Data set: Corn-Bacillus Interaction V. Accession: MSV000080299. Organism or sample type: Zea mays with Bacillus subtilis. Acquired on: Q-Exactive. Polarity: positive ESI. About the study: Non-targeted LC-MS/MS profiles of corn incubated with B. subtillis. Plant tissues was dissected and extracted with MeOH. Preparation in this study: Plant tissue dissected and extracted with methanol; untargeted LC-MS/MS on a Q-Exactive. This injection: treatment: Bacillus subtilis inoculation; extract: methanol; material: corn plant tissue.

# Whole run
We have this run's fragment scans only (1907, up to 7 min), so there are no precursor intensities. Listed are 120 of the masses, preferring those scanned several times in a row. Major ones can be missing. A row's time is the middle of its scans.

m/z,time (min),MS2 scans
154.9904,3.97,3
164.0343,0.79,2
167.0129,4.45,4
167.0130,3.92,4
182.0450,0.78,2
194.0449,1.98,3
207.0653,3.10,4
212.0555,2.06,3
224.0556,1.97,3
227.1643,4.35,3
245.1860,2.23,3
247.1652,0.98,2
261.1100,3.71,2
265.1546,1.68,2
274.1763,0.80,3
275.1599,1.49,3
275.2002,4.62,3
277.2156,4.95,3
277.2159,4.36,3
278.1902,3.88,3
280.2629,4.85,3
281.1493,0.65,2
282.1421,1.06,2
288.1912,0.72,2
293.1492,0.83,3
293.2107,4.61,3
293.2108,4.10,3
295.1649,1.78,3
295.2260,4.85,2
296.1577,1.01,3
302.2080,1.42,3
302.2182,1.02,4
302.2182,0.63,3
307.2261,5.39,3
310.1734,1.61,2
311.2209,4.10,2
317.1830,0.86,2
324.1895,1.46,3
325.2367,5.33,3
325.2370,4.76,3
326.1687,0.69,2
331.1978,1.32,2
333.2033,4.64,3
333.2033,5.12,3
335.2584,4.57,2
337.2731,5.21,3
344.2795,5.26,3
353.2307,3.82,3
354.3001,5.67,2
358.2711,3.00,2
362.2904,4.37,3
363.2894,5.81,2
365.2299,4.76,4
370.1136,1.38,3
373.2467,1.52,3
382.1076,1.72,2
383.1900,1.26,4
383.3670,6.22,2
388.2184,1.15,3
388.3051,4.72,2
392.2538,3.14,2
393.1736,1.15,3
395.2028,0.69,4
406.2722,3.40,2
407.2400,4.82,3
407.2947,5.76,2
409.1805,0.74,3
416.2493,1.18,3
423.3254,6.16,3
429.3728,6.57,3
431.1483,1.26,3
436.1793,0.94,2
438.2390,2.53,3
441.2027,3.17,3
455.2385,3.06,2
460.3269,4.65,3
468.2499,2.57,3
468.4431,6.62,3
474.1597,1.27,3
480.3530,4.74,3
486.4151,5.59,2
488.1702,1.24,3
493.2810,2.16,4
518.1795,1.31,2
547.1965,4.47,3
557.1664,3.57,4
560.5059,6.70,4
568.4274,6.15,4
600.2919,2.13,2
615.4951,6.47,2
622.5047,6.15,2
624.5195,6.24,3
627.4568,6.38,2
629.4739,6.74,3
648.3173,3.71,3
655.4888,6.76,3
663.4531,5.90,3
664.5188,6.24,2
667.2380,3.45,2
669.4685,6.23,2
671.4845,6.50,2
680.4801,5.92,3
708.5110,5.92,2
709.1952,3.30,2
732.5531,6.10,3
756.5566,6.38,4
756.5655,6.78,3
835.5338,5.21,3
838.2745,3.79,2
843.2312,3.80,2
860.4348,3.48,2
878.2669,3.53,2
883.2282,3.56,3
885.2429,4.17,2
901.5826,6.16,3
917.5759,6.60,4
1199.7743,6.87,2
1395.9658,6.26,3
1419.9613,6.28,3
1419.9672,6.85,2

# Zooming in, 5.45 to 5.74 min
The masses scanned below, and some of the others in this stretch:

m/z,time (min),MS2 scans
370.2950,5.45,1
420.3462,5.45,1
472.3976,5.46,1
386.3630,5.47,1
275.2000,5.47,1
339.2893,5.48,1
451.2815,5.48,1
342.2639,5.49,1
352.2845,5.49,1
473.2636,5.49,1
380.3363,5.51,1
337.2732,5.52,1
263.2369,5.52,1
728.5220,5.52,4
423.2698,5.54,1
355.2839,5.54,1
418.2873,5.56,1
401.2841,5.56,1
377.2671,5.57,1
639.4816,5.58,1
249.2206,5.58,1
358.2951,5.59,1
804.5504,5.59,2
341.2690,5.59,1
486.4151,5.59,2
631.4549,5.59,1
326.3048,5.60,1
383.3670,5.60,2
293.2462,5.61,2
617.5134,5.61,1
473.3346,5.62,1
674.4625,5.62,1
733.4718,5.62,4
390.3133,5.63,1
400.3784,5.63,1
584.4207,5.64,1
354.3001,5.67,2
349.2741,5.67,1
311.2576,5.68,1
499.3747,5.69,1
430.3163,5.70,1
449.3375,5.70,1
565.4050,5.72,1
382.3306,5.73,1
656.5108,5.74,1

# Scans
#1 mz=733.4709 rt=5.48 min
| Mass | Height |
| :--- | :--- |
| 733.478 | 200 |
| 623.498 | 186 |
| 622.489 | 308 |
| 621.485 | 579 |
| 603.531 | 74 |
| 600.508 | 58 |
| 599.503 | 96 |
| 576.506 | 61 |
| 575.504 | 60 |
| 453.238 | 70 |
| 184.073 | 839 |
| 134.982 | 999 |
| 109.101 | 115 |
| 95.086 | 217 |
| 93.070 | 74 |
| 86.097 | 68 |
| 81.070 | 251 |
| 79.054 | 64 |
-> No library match. No confident formula. By mass alone: 109.101 C8H13+, 95.086 C7H11+, 93.070 C7H9+, 86.097 C5H12N+, 81.070 C6H9+, 79.054 C6H7+.

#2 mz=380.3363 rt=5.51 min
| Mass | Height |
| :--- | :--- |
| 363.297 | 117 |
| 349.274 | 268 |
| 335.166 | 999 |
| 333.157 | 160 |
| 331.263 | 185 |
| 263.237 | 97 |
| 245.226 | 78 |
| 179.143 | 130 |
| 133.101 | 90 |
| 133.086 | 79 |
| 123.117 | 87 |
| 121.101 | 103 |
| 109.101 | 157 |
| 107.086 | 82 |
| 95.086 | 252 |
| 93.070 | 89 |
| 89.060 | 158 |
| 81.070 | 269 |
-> The ion is C20H46NO5+. Much of the strong signal is not assigned to this ion.

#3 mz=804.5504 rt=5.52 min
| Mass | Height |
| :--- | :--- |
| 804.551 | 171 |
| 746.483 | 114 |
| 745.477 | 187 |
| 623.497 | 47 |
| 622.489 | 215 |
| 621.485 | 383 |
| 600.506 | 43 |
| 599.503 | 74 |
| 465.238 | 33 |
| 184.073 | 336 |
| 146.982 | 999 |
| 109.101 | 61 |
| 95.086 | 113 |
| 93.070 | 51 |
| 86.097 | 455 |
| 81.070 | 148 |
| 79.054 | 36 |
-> Likely formula C44H80NO8P ([M+Na]+, ion C44H80NNaO8P+). Class: Glycerophospholipids.
Peaks:
  81.070 C6H9+
  86.097 C5H12N+
  93.070 C7H9+
  95.086 C7H11+
  109.101 C8H13+
  146.982 C2H5NaO4P+
  600.506 C33H72NNaO4P+
  745.477 C41H71NaO8P+ (C3H9N lost)
  746.483 C41H72NaO8P+•
  804.551 C44H80NNaO8P+ precursor

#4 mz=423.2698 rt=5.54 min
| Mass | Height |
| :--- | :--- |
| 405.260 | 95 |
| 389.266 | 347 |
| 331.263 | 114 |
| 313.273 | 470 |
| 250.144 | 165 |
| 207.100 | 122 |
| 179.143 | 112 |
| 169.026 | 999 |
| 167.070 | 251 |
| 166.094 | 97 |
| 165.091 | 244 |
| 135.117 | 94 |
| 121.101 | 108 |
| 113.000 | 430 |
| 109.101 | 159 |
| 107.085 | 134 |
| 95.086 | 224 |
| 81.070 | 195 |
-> Tentative composition C22H40NaO6+. Another ion of the same compound would help confirm this.
Peaks:
  81.070 C6H9+
  95.086 C7H11+
  107.085 C8H11+
  109.101 C8H13+
  121.101 C9H13+
  135.117 C10H15+
  165.091 C10H13O2+
  167.070 C9H11O3+
  179.143 C12H19O+
  313.273 C19H37O3+
  331.263 C22H35O2+
  405.260 C22H38NaO5+ (H2O lost)

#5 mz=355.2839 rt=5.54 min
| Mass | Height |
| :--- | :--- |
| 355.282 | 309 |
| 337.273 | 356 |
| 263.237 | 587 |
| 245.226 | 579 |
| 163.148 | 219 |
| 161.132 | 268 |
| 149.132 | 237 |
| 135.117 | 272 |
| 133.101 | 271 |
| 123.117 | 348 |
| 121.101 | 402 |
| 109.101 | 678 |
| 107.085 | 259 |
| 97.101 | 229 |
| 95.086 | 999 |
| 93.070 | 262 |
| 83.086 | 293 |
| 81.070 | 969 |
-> Likely formula C21H38O4 ([M+H]+, ion C21H39O4+).
Peaks:
  81.070 C6H9+
  83.086 C6H11+
  93.070 C7H9+
  95.086 C7H11+
  97.101 C7H13+
  107.085 C8H11+
  109.101 C8H13+
  121.101 C9H13+
  123.117 C9H15+
  133.101 C10H13+
  135.117 C10H15+
  149.132 C11H17+
  161.132 C12H17+
  163.148 C12H19+
  245.226 C18H29+
  263.237 C18H31O+ (C3H8O3 lost)
  337.273 C21H37O3+ (H2O lost)
  355.282 C21H39O4+ precursor

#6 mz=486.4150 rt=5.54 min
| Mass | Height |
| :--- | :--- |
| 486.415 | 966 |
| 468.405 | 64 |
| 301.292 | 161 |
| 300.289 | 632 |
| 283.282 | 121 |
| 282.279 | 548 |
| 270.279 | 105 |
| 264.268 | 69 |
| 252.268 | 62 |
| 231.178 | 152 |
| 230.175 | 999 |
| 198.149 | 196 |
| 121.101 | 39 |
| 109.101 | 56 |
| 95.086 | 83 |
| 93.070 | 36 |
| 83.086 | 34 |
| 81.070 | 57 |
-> A weak lead: Cer 28:1;O4, C28H55NO5, [M+H]+.
Peaks:
  81.070 C6H9+
  95.086 C7H11+
  109.101 C8H13+
  198.149 C11H20NO2+
  230.175 C12H24NO3+
  252.268 C17H34N+
  264.268 C18H34N+
  270.279 C17H36NO+
  282.279 C18H36NO+
  300.289 C18H38NO2+
  468.405 C28H54NO4+ (H2O lost)
  486.415 C28H56NO5+ precursor

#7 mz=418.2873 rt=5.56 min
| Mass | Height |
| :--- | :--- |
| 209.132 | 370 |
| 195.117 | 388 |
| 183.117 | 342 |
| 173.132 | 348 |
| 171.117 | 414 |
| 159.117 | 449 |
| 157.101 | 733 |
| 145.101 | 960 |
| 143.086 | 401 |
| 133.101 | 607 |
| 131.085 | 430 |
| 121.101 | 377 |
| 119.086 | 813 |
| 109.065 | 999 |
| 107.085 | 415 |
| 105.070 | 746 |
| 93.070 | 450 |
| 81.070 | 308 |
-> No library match. Tentative formulas, best first: C26H41ClNO+, score 0.10. By mass alone: 173.132 C13H17+, 171.117 C13H15+, 159.117 C12H15+, 157.101 C12H13+, 145.101 C11H13+, 143.086 C11H11+, 133.101 C10H13+, 131.085 C10H11+, 121.101 C9H13+, 119.086 C9H11+, 107.085 C8H11+, 105.070 C8H9+, 93.070 C7H9+, 81.070 C6H9+.

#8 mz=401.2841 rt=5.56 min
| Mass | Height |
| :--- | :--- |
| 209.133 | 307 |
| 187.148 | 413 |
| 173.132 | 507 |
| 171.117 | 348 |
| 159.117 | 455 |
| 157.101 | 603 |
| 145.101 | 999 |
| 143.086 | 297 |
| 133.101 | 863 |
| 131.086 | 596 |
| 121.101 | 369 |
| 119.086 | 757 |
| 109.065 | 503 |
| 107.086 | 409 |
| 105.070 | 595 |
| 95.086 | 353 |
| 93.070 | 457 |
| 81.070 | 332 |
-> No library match. Tentative formulas, best first: C29H37O+, score 0.80. Under C29H37O+: fragment formulas: 209.133 C16H17+, 187.148 C14H19+, 173.132 C13H17+, 171.117 C13H15+, 159.117 C12H15+, 157.101 C12H13+, 145.101 C11H13+, 143.086 C11H11+, 133.101 C10H13+, 131.086 C10H11+, 121.101 C9H13+, 119.086 C9H11+, 109.065 C7H9O+, 107.086 C8H11+, 105.070 C8H9+, 95.086 C7H11+, 93.070 C7H9+, 81.070 C6H9+.

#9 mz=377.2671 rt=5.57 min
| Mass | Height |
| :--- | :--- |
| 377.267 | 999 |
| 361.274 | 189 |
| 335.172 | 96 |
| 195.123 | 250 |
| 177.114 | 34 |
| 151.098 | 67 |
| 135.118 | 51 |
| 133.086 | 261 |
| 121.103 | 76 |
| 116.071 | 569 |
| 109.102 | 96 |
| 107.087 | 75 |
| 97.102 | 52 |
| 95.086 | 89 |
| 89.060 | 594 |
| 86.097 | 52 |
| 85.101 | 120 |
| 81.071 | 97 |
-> Appears at about the same time as scan 5, and together they fit one molecule, C21H38O4, as [M+H]+ there and [M+Na]+ here. That would make the ion C21H38NaO4+.

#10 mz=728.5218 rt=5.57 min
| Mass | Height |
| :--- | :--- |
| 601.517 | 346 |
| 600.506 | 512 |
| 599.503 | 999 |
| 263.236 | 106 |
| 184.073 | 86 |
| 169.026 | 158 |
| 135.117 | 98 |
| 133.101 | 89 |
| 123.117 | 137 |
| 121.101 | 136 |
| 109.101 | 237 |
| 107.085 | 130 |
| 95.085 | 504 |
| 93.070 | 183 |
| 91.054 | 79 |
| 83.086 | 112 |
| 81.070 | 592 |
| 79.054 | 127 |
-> Tentative composition C40H75NO8P+.
Peaks:
  79.054 C6H7+
  81.070 C6H9+
  83.086 C6H11+
  91.054 C7H7+
  93.070 C7H9+
  95.085 C7H11+
  107.085 C8H11+
  109.101 C8H13+
  121.101 C9H13+
  123.117 C9H15+
  133.101 C10H13+
  135.117 C10H15+
  169.026 C4H10O5P+
  184.073 C5H15NO4P+
  263.236 C18H31O+
  599.503 C39H67O4+
  601.517 C39H69O4+

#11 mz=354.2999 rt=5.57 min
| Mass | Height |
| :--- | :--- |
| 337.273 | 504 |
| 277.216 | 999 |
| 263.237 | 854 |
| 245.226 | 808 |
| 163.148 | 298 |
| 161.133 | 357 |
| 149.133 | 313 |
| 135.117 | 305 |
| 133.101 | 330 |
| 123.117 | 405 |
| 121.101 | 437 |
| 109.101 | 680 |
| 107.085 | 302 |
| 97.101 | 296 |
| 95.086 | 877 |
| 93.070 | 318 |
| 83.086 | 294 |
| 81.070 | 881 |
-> The ion is C21H40NO3+.
Peaks:
  81.070 C6H9+
  83.086 C6H11+
  93.070 C7H9+
  95.086 C7H11+
  97.101 C7H13+
  107.085 C8H11+
  109.101 C8H13+
  121.101 C9H13+
  123.117 C9H15+
  133.101 C10H13+
  135.117 C10H15+
  149.133 C11H17+
  161.133 C12H17+
  163.148 C12H19+
  245.226 C18H29+
  263.237 C18H31O+ (C3H9NO2 lost)
  277.216 C18H29O2+
  337.273 C21H37O3+ (NH3 lost)

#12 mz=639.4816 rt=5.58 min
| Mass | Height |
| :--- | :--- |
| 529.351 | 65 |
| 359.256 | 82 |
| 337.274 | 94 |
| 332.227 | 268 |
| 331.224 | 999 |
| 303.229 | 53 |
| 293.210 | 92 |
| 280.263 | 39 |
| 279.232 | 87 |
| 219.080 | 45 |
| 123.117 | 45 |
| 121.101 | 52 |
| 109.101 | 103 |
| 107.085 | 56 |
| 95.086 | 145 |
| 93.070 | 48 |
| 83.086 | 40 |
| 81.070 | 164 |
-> Tentative composition C37H67O8+.

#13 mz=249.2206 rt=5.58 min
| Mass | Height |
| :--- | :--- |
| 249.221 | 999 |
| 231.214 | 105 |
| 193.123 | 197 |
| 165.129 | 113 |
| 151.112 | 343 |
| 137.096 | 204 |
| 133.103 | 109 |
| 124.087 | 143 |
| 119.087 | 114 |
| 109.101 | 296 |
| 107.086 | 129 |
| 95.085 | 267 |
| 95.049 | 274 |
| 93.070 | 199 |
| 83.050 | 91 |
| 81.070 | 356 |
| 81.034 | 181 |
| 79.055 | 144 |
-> The ion is C17H29O+.
Peaks:
  79.055 C6H7+
  81.034 C5H5O+
  81.070 C6H9+
  83.050 C5H7O+
  93.070 C7H9+
  95.049 C6H7O+
  95.085 C7H11+
  107.086 C8H11+
  109.101 C8H13+
  137.096 C9H13O+
  151.112 C10H15O+ (C7H14 lost)
  249.221 C17H29O+ precursor

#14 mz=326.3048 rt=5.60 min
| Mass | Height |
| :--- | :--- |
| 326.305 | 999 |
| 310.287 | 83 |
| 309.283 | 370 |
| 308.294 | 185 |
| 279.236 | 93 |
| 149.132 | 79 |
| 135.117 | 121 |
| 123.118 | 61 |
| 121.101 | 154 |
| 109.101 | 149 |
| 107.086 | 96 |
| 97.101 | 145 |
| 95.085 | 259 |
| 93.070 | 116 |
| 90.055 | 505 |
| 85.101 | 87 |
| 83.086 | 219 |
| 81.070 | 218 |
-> A weak lead: NAE 18:1, C20H39NO2, [M+H]+.
Peaks:
  81.070 C6H9+
  83.086 C6H11+
  85.101 C6H13+
  90.055 C3H8NO2+
  93.070 C7H9+
  95.085 C7H11+
  97.101 C7H13+
  107.086 C8H11+
  109.101 C8H13+
  121.101 C9H13+
  135.117 C10H15+
  149.132 C11H17+
  308.294 C20H38NO+ (H2O lost)
  326.305 C20H40NO2+ precursor

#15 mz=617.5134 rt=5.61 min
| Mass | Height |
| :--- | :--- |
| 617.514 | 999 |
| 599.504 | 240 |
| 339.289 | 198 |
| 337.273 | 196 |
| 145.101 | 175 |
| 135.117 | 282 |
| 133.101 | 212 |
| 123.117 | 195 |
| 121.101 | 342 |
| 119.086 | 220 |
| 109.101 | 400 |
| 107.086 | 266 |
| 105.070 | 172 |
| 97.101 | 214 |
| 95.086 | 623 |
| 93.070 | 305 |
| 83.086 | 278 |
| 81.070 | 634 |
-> Tentative composition C39H69O5+.
Peaks:
  81.070 C6H9+
  83.086 C6H11+
  93.070 C7H9+
  95.086 C7H11+
  97.101 C7H13+
  105.070 C8H9+
  107.086 C8H11+
  109.101 C8H13+
  119.086 C9H11+
  121.101 C9H13+
  123.117 C9H15+
  133.101 C10H13+
  135.117 C10H15+
  145.101 C11H13+
  337.273 C21H37O3+
  339.289 C21H39O3+
  599.504 C39H67O4+ (H2O lost)
  617.514 C39H69O5+ precursor

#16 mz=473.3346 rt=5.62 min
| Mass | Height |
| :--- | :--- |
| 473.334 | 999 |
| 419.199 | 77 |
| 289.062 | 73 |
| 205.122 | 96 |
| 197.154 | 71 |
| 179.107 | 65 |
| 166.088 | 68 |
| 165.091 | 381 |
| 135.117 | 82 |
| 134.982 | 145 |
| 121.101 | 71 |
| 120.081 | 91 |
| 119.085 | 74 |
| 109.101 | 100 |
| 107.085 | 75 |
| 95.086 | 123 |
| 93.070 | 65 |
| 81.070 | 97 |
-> Likely formula C26H46N2O4 ([M+Na]+, ion C26H46N2NaO4+). Class: Carboxylic acids and derivatives. Another ion of the same compound would help confirm this.
Peaks:
  81.070 C6H9+
  93.070 C7H9+
  95.086 C7H11+
  107.085 C8H11+
  109.101 C8H13+
  119.085 C9H11+
  120.081 C8H10N+
  121.101 C9H13+
  135.117 C10H15+
  165.091 C10H13O2+
  179.107 C11H15O2+
  197.154 C12H21O2+
  205.122 C13H17O2+
  473.334 C26H46N2NaO4+ precursor

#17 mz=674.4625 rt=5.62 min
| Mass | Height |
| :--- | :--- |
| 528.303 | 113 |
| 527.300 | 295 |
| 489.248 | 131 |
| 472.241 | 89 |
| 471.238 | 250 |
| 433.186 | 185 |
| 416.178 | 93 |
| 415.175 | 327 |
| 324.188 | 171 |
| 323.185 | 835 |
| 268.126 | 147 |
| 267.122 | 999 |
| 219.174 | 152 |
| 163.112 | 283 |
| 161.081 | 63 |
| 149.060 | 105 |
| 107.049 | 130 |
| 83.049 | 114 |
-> [M+NH4]+ of C39H60O8, probably CC(C)(C)c1cc(CCC(=O)OCC(CO)(CO)COC(=O)CCc2cc(C(C)(C)C)c(O)c(C(C)(C)C)c2)cc(C(C)(C)C)c1O. Class: Benzene and substituted derivatives.
Chance of each structure for C39H60O8 [M+NH4]+:
  CC(C)(C)c1cc(CCC(=O)OCC(CO)(CO)COC(=O)CCc2cc(C(C)(C)C)c(O)c(C(C)(C)C)c2)cc(C(C)(C)C)c1O: 0.75
  other: 0.25
Peaks:
  83.049 C5H7O+
  107.049 C7H7O+ hydroxybenzyl
  149.060 C9H9O2+
  161.081 C7H13O4+
  163.112 C11H15O+
  219.174 C15H23O+ (piece *Cc1cc(C(C)(C)C)c(O)c(C(C)(C)C)c1)
  267.122 C14H19O5+
  323.185 C18H27O5+
  433.186 C23H29O8+
  489.248 C27H37O8+

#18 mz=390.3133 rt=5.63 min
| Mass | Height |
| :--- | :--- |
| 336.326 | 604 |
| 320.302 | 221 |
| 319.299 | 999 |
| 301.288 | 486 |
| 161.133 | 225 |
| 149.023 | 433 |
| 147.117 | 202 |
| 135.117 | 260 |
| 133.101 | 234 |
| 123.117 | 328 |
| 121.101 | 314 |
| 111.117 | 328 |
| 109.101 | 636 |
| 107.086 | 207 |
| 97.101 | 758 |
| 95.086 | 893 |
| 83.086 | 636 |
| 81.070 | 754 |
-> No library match. No confident formula. By mass alone: 161.133 C12H17+, 147.117 C11H15+, 135.117 C10H15+, 133.101 C10H13+, 123.117 C9H15+, 121.101 C9H13+, 111.117 C8H15+, 109.101 C8H13+, 107.086 C8H11+, 97.101 C7H13+, 95.086 C7H11+, 83.086 C6H11+, 81.070 C6H9+.

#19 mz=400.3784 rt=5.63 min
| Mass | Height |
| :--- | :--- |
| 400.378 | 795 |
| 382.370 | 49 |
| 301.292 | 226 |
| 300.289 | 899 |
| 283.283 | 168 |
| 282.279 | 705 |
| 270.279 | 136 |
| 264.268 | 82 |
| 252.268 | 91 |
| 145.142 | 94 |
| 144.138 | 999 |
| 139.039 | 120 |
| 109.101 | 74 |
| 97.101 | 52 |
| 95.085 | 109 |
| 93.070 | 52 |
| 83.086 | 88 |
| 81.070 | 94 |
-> Likely formula C24H49NO3 ([M+H]+, ion C24H50NO3+).
Peaks:
  81.070 C6H9+
  83.086 C6H11+
  93.070 C7H9+
  95.085 C7H11+
  97.101 C7H13+
  109.101 C8H13+
  144.138 C8H18NO+
  252.268 C17H34N+
  270.279 C17H36NO+
  282.279 C18H36NO+
  300.289 C18H38NO2+
  382.370 C24H48NO2+ (H2O lost)
  400.378 C24H50NO3+ precursor

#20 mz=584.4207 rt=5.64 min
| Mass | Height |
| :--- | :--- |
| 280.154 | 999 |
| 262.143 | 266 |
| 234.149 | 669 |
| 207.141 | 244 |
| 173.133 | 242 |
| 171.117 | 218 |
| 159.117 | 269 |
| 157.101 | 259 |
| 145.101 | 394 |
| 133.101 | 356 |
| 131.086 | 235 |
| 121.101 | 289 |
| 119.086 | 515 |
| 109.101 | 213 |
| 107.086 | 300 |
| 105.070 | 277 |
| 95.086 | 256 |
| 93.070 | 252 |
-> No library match. No confident formula. By mass alone: 173.133 C13H17+, 171.117 C13H15+, 159.117 C12H15+, 157.101 C12H13+, 145.101 C11H13+, 133.101 C10H13+, 131.086 C10H11+, 121.101 C9H13+, 119.086 C9H11+, 109.101 C8H13+, 107.086 C8H11+, 105.070 C8H9+, 95.086 C7H11+, 93.070 C7H9+.

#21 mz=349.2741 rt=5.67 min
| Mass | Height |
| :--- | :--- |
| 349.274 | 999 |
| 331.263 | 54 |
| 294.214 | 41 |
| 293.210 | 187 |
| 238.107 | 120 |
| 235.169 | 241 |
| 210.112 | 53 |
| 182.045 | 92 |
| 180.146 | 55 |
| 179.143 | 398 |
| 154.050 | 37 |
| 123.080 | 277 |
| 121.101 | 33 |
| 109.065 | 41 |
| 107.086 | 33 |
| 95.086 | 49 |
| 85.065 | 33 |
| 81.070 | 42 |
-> Likely formula C22H36O3 ([M+H]+, ion C22H37O3+).
Chance of each structure for C22H36O3 [M+H]+:
  CCCC=Cc1oc(CCCCCCCCCCC(=O)O)c(C)c1C: 0.41
  other: 0.59
Peaks:
  81.070 C6H9+
  85.065 C5H9O+
  95.086 C7H11+
  107.086 C8H11+
  109.065 C7H9O+
  121.101 C9H13+
  123.080 C8H11O+
  179.143 C12H19O+
  235.169 C15H23O2+
  293.210 C18H29O3+ (C4H8 lost)
  331.263 C22H35O2+ (H2O lost)
  349.274 C22H37O3+ precursor

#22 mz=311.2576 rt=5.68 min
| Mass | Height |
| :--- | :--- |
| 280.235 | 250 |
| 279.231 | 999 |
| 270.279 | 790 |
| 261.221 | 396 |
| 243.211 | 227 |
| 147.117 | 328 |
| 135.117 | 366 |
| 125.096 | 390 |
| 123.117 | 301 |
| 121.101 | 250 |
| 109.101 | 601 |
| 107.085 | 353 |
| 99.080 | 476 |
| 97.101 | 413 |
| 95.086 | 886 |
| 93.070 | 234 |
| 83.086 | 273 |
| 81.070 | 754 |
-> A weak lead: FA 18:2;O methyl ester, C19H34O3, [M+H]+.
Peaks:
  81.070 C6H9+
  83.086 C6H11+
  93.070 C7H9+
  95.086 C7H11+
  97.101 C7H13+
  99.080 C6H11O+
  107.085 C8H11+
  109.101 C8H13+
  121.101 C9H13+
  123.117 C9H15+
  125.096 C8H13O+
  135.117 C10H15+
  147.117 C11H15+
  243.211 C18H27+
  261.221 C18H29O+
  279.231 C18H31O2+ (CH4O lost)

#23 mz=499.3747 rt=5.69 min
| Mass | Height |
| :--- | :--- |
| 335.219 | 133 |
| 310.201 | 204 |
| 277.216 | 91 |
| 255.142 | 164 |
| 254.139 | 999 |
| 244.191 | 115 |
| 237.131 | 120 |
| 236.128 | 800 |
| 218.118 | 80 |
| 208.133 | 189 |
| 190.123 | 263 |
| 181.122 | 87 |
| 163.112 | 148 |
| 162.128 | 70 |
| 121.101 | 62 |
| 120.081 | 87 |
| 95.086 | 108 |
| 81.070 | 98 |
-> Tentative composition C27H51N2O6+.
Peaks:
  81.070 C6H9+
  95.086 C7H11+
  120.081 C8H10N+
  121.101 C9H13+
  162.128 C11H16N+
  163.112 C11H15O+
  181.122 C11H17O2+
  190.123 C12H16NO+
  208.133 C12H18NO2+
  218.118 C13H16NO2+
  236.128 C13H18NO3+
  244.191 C13H26NO3+
  254.139 C13H20NO4+
  277.216 C18H29O2+
  310.201 C17H28NO4+
  335.219 C15H31N2O6+

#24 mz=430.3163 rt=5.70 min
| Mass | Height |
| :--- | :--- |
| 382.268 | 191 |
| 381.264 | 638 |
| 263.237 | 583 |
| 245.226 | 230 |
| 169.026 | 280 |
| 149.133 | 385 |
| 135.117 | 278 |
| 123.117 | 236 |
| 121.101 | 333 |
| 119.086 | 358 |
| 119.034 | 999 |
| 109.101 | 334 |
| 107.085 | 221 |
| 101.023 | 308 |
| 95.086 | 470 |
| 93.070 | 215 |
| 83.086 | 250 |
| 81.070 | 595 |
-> Likely formula C23H40O6 ([M+NH4]+, ion C23H44NO6+). Class: Fatty Acyls.
Chance of each structure for C23H40O6 [M+NH4]+:
  COC(=O)CCCCCCCC=CCCCCCCCCOC(=O)CCC(=O)O (in silico): 0.12
  CCCCCC(OC(=O)CCCC(=O)O)C(O)CC=CCCCCCCCC=O: 0.05
  other: 0.83
Peaks:
  81.070 C6H9+
  83.086 C6H11+
  93.070 C7H9+
  95.086 C7H11+
  101.023 C4H5O3+
  107.085 C8H11+
  109.101 C8H13+
  119.034 C4H7O4+
  119.086 C9H11+
  121.101 C9H13+
  123.117 C9H15+
  135.117 C10H15+
  149.133 C11H17+
  263.237 C18H31O+
  381.264 C22H37O5+

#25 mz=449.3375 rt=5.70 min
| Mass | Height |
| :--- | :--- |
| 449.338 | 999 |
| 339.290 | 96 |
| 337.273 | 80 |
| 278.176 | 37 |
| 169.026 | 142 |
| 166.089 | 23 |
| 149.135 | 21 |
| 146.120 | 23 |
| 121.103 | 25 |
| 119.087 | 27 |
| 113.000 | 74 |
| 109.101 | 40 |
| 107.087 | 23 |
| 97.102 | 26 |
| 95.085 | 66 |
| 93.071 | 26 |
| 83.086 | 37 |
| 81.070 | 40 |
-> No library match. No confident formula. By mass alone: 109.101 C8H13+, 97.102 C7H13+, 95.085 C7H11+, 93.071 C7H9+, 83.086 C6H11+, 81.070 C6H9+.

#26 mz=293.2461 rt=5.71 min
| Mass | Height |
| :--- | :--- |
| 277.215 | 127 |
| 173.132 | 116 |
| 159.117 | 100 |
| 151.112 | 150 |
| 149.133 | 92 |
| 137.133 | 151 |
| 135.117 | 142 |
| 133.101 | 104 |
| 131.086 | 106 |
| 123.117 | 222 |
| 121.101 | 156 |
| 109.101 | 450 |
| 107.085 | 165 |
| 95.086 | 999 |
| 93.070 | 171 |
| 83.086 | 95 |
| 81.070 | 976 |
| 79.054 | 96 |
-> Comes out with scan 22, and together they fit one molecule, C19H34O3, as [M+H]+ there and [M+H-H2O]+ here. The ion is then C19H33O2+.
Peaks:
  79.054 C6H7+
  81.070 C6H9+
  83.086 C6H11+
  93.070 C7H9+
  95.086 C7H11+
  107.085 C8H11+
  109.101 C8H13+
  121.101 C9H13+
  123.117 C9H15+
  131.086 C10H11+
  133.101 C10H13+
  135.117 C10H15+
  137.133 C10H17+
  149.133 C11H17+
  151.112 C10H15O+
  159.117 C12H15+
  277.215 C18H29O2+ (CH4 lost)

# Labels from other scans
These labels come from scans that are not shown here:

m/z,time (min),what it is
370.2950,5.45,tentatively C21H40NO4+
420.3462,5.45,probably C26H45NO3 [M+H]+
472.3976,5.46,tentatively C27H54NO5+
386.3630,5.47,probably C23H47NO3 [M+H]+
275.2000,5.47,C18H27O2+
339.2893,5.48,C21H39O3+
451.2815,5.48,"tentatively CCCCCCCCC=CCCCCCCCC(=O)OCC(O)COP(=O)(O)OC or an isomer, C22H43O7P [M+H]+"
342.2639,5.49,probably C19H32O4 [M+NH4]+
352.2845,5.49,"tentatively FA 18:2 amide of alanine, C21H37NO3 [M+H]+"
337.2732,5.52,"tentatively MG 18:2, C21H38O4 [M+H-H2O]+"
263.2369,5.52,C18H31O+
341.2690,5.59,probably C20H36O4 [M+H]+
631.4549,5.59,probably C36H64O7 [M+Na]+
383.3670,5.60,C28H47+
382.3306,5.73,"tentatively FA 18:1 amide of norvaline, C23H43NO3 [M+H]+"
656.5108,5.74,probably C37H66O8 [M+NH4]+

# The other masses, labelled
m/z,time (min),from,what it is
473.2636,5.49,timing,probably [M+Na]+ of the molecule that gives 451.2815 (tentatively CCCCCCCCC=CCCCCCCCC(=O)OCC(O)COP(=O)(O)OC or an isomer)
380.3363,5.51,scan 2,probably C20H46NO5+ (the spectrum may be mixed)
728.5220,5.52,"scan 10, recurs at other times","tentatively C40H75NO8P+ (perhaps background, or a peak's tail)"
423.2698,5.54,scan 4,tentatively C22H40NaO6+
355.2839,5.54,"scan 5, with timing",probably [M+H]+ of the molecule that gives 337.2732 (tentatively MG 18:2)
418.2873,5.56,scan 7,unlabelled
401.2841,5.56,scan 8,unlabelled
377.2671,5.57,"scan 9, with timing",probably [M+Na]+ of the molecule that gives 337.2732 (tentatively MG 18:2)
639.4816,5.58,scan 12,tentatively C37H67O8+
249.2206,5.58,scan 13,C17H29O+
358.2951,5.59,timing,probably [M+NH4]+ of the molecule that gives 341.2690 (C20H36O4)
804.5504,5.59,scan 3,probably C44H80NO8P [M+Na]+
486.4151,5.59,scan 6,"tentatively Cer 28:1;O4, C28H55NO5 [M+H]+"
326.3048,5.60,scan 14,"tentatively NAE 18:1, C20H39NO2 [M+H]+"
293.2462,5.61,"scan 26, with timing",probably [M+H-H2O]+ of the molecule that gives 311.2576 (tentatively FA 18:2;O methyl ester)
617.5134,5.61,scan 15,tentatively C39H69O5+
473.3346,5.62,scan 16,probably C26H46N2O4 [M+Na]+
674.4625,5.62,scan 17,"likely CC(C)(C)c1cc(CCC(=O)OCC(CO)(CO)COC(=O)CCc2cc(C(C)(C)C)c(O)c(C(C)(C)C)c2)cc(C(C)(C)C)c1O, C39H60O8 [M+NH4]+, usually a lab contaminant"
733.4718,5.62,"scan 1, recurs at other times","unlabelled (perhaps background, or a peak's tail)"
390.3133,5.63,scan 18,unlabelled
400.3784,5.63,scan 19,probably C24H49NO3 [M+H]+
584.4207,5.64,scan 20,unlabelled
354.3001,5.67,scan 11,C21H40NO3+
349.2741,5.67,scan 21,probably C22H36O3 [M+H]+
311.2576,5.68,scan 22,"tentatively FA 18:2;O methyl ester, C19H34O3 [M+H]+"
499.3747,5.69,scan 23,tentatively C27H51N2O6+
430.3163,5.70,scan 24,probably C23H40O6 [M+NH4]+
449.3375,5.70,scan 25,unlabelled
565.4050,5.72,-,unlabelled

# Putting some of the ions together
- At 5.48 min, 2 masses probably come from one molecule, tentatively CCCCCCCCC=CCCCCCCCC(=O)OCC(O)COP(=O)(O)OC or an isomer (C22H43O7P): 451.2815 [M+H]+ and 473.2636 [M+Na]+.
- At 5.52 min, 3 masses probably come from one molecule, tentatively MG 18:2 (C21H38O4): 337.2732 [M+H-H2O]+, 355.2839 [M+H]+ and 377.2671 [M+Na]+.
- At 5.59 min, 2 masses probably come from one molecule, C20H36O4: 341.2690 [M+H]+ and 358.2951 [M+NH4]+.
- At 5.68 min, 2 masses probably come from one molecule, tentatively FA 18:2;O methyl ester (C19H34O3): 311.2576 [M+H]+ and 293.2462 [M+H-H2O]+.